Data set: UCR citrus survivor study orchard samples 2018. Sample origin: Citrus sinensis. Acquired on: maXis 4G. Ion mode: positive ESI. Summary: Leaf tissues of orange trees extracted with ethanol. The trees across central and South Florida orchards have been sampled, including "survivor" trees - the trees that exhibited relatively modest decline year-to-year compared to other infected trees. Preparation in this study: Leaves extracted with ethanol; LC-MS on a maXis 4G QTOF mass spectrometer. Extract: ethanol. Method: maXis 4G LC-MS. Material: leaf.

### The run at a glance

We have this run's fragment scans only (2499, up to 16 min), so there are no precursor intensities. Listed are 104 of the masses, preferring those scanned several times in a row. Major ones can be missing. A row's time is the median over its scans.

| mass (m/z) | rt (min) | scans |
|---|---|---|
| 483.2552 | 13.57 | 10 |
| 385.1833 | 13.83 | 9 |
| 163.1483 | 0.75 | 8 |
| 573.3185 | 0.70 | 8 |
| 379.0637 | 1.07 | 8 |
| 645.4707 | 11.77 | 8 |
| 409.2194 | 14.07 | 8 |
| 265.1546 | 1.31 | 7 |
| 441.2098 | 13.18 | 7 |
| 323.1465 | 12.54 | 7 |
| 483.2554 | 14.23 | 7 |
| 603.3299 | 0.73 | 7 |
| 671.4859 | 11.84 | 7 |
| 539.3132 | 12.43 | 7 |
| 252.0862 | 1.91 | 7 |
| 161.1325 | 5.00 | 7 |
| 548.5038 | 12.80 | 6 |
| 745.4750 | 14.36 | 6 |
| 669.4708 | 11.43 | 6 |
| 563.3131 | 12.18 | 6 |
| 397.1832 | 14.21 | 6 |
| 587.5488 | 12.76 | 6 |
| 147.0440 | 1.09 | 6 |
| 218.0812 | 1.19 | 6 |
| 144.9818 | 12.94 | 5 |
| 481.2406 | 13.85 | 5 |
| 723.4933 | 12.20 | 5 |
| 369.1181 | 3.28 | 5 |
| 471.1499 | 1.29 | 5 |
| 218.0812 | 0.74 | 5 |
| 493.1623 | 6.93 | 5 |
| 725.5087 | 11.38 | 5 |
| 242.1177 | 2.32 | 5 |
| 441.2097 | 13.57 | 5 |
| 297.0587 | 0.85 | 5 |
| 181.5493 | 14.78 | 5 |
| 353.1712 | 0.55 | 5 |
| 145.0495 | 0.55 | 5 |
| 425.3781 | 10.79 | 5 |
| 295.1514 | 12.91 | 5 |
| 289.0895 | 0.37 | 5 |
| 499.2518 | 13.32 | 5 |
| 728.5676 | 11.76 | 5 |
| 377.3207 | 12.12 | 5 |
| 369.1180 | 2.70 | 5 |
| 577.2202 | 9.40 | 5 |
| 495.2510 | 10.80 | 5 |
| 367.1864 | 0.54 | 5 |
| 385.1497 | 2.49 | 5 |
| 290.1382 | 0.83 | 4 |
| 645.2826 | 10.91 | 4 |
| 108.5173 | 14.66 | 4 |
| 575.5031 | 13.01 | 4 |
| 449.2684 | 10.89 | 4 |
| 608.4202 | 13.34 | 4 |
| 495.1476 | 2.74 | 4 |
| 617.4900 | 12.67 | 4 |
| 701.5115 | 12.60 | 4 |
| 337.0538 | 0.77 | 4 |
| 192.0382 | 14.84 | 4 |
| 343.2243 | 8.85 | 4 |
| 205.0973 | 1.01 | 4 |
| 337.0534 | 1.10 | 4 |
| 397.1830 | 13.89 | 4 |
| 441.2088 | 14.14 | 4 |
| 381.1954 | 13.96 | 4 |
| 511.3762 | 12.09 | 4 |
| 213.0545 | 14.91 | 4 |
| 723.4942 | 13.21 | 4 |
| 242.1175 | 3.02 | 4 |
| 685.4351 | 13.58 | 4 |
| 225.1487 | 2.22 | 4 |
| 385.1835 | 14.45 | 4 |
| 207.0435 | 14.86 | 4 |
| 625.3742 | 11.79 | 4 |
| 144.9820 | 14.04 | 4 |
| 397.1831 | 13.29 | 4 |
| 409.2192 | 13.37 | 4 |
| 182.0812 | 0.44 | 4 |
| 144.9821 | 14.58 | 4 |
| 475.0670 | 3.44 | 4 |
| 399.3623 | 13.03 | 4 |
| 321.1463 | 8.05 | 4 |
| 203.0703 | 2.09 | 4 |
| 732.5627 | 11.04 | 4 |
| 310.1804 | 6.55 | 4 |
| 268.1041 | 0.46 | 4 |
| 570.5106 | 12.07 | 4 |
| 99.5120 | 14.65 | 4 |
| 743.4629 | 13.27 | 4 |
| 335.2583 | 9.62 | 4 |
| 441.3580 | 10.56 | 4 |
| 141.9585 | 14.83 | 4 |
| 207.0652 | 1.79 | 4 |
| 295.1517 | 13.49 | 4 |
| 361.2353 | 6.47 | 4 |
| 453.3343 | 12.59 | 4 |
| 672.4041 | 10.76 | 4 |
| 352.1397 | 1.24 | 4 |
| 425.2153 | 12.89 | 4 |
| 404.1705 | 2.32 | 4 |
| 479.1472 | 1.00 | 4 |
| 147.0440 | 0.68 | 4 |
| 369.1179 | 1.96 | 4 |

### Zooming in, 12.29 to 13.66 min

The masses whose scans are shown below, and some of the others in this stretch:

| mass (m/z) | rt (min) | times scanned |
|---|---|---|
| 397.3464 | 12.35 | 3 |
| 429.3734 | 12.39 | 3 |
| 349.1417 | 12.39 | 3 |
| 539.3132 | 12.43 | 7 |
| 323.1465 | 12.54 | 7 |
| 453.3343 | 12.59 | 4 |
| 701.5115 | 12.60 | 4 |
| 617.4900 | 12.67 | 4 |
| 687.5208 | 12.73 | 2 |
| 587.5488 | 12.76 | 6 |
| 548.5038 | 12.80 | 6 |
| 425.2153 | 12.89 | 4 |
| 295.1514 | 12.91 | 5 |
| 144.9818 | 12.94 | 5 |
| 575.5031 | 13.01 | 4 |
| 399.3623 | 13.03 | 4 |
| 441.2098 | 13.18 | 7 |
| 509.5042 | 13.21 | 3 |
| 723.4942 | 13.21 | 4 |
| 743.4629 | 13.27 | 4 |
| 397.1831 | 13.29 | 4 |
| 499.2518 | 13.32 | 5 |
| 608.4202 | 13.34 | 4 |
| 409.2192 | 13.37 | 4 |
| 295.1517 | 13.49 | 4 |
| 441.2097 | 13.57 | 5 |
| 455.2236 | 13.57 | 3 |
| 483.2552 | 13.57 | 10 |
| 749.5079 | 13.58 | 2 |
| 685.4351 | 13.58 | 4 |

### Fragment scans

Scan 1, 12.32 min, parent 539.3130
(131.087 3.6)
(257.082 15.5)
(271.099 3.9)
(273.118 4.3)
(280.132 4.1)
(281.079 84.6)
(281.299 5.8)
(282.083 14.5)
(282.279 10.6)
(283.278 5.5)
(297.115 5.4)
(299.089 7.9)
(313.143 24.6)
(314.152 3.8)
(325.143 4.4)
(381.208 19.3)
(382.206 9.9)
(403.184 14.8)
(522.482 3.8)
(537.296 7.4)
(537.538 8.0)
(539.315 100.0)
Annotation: Ion formula probably C34H44NaO4+. This ion alone may not settle the call. Estimated probability 0.80.
Peaks: 539.315 precursor; 325.143 C20H21O4+; 313.143 C19H21O4+; 281.079 C17H13O4+

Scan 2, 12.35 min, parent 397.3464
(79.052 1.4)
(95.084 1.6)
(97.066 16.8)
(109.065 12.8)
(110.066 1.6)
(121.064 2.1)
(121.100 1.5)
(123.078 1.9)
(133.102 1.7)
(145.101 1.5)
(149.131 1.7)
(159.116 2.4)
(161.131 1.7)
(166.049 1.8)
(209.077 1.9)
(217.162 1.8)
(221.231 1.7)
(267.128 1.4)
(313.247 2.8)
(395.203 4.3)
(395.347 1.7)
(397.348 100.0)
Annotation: Ion formula probably C28H45O+.

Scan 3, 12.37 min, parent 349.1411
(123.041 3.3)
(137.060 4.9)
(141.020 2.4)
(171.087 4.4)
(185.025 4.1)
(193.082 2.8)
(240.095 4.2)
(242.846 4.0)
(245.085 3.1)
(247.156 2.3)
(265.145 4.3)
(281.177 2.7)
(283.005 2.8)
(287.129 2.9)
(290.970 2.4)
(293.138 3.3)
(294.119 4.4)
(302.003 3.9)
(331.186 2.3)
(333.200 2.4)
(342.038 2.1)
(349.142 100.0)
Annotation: Ion formula C20H22NaO4+; adduct and structure open. This ion alone may not settle the call.

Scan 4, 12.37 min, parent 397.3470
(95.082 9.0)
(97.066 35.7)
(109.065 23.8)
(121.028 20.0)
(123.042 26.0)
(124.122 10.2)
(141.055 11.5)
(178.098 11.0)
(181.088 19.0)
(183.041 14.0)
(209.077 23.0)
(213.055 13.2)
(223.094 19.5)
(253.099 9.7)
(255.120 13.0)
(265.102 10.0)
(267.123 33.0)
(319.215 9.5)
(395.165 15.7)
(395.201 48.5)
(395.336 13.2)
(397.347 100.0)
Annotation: Ion formula C28H45O+; adduct and structure open. A better scan would help confirm this. Some main peaks are unassigned, so the spectrum may be mixed.

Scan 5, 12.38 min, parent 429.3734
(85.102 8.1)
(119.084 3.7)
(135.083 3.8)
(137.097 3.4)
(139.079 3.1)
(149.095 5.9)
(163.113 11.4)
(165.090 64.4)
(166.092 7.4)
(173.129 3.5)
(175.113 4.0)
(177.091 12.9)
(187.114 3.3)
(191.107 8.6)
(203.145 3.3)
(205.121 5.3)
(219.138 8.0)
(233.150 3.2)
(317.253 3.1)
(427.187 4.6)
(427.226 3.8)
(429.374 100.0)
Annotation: Ion formula C29H49O2+; adduct and structure open. A better scan would help confirm this. Estimated probability 0.97.
Peaks: 429.374 precursor; 219.138 C14H19O2+; 205.121 C13H17O2+; 177.091 C11H13O2+; 165.090 C10H13O2+; 149.095 C10H13O+; 119.084 C9H11+

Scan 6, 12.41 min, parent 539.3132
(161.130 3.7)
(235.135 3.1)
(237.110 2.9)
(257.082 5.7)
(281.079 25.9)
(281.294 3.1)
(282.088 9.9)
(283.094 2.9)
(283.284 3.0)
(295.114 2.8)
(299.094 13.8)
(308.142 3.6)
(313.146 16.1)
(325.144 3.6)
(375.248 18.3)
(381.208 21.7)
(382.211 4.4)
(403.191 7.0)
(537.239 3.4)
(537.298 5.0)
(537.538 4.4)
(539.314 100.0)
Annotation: Ion formula probably C34H44NaO4+. This ion alone may not settle the call.

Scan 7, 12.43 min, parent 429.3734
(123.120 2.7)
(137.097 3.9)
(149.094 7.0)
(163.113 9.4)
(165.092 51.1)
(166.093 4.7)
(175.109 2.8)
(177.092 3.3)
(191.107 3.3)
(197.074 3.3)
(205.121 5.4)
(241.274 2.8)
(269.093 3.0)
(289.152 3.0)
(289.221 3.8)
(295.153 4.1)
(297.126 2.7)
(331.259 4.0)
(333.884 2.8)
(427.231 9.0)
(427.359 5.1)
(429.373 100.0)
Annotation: Ion formula probably C29H49O2+.

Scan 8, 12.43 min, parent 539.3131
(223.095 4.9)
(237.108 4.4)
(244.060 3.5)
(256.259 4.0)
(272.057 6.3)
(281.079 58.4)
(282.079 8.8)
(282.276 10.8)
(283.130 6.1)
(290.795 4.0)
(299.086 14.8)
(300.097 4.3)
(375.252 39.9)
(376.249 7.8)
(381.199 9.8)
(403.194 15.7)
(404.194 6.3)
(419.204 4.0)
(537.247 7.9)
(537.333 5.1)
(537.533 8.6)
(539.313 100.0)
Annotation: Ion formula probably C34H44NaO4+. This ion alone may not settle the call. Estimated probability 0.62.
Peaks: 539.313 precursor; 404.194 C24H29NaO4+•; 375.252 C23H35O4+; 283.130 C16H20NaO3+; 281.079 C17H13O4+

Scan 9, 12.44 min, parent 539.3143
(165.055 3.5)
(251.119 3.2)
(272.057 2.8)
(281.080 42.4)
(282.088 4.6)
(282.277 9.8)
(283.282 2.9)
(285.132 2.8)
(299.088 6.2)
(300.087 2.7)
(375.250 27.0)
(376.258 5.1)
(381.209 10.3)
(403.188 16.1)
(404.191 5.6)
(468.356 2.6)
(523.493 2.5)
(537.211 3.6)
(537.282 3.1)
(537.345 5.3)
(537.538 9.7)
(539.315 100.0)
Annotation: Ion formula probably C34H44NaO4+. Estimated probability 0.66.
Peaks: 539.315 precursor; 375.250 C21H36NaO4+; 282.088 C17H14O4+•; 281.080 C17H13O4+; 165.055 C9H9O3+
Structure candidates for C34H44O4 [M+Na]+, most likely first: COC1=C(C(=O)c2ccccc2)C(=O)C2(CC=C(C)C)CC(CC=C(C)C)C(C)(C)C1(CC=C(C)C)C2=O, p=0.12; COC1=C(C(=O)c2ccccc2)C(=O)C2(CC=C(C)C)C(=O)C1(CC=C(C)C)CC(CC=C(C)C)C2(C)C, p=0.07; COC1=C(CC=C(C)C)C(=O)C2(C(=O)c3ccccc3)C(=O)C1(CC=C(C)C)CC(CC=C(C)C)C2(C)C, p=0.07; COC1=C(CC=C(C)C)C(=O)C2(CC=C(C)C)CC(CC=C(C)C)C(C)(C)C1(C(=O)c1ccccc1)C2=O, p=0.06; none of these, p=0.68

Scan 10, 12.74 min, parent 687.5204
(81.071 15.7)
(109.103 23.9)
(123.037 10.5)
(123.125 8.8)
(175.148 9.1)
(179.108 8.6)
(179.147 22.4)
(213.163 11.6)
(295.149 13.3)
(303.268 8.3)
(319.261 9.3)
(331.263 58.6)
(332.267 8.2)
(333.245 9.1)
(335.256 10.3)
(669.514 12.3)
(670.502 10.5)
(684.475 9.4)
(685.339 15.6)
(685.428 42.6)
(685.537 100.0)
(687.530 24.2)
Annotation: Ion formula probably C42H71O7+. A better scan would help confirm this.

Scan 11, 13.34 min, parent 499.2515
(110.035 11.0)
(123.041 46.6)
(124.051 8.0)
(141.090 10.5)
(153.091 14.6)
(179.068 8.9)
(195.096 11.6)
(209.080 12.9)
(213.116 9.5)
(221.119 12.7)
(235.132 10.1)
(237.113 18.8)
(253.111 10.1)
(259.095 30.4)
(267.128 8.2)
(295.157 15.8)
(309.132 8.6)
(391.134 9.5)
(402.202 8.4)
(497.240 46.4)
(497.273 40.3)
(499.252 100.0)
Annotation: Small ions: 153.091 C9H13O2+, 110.035 C4H4N3O+.

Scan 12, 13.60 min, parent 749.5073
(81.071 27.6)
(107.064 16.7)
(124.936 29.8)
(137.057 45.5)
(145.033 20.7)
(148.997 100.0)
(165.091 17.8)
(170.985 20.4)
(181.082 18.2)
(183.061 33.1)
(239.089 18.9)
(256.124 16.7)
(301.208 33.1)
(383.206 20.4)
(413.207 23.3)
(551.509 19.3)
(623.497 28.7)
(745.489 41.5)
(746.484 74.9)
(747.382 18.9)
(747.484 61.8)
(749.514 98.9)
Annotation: Small ions: 165.091 C10H13O2+.

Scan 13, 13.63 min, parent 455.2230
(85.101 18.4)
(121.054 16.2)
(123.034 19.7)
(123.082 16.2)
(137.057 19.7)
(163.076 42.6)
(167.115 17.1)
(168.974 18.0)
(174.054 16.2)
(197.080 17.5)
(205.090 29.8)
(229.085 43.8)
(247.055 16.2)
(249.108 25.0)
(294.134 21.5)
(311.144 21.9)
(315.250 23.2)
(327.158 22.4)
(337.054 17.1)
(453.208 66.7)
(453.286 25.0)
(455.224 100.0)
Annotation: Small ions: 85.101 C6H13+.

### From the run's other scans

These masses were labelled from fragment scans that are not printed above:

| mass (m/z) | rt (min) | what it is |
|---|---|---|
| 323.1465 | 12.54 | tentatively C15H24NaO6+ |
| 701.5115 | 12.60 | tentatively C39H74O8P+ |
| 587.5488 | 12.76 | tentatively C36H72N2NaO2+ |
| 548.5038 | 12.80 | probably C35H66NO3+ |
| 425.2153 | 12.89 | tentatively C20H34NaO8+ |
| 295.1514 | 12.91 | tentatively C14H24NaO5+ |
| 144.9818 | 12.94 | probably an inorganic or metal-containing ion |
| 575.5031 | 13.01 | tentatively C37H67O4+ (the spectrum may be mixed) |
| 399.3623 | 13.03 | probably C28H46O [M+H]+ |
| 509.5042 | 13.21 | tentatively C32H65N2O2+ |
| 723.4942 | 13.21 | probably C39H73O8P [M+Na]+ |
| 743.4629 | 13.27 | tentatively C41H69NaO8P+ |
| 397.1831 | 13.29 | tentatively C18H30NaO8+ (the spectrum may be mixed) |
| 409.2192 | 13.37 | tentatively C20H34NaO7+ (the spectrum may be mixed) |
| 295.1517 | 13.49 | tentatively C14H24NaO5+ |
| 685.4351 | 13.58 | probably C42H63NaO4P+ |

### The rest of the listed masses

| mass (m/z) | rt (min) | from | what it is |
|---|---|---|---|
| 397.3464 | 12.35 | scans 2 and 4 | tentatively C28H45O+ |
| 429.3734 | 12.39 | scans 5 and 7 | probably C29H49O2+ |
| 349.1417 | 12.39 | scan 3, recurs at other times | probably C20H22NaO4+ (perhaps background, or a peak's tail) |
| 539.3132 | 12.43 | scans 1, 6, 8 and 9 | tentatively C34H44NaO4+ |
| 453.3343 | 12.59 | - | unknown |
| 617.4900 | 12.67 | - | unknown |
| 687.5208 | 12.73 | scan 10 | tentatively C42H71O7+ |
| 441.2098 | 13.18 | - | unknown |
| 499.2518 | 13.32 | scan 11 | unknown |
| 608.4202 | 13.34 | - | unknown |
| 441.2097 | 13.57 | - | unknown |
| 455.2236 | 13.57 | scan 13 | unknown |
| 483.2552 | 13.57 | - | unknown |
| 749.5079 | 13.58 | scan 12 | unknown |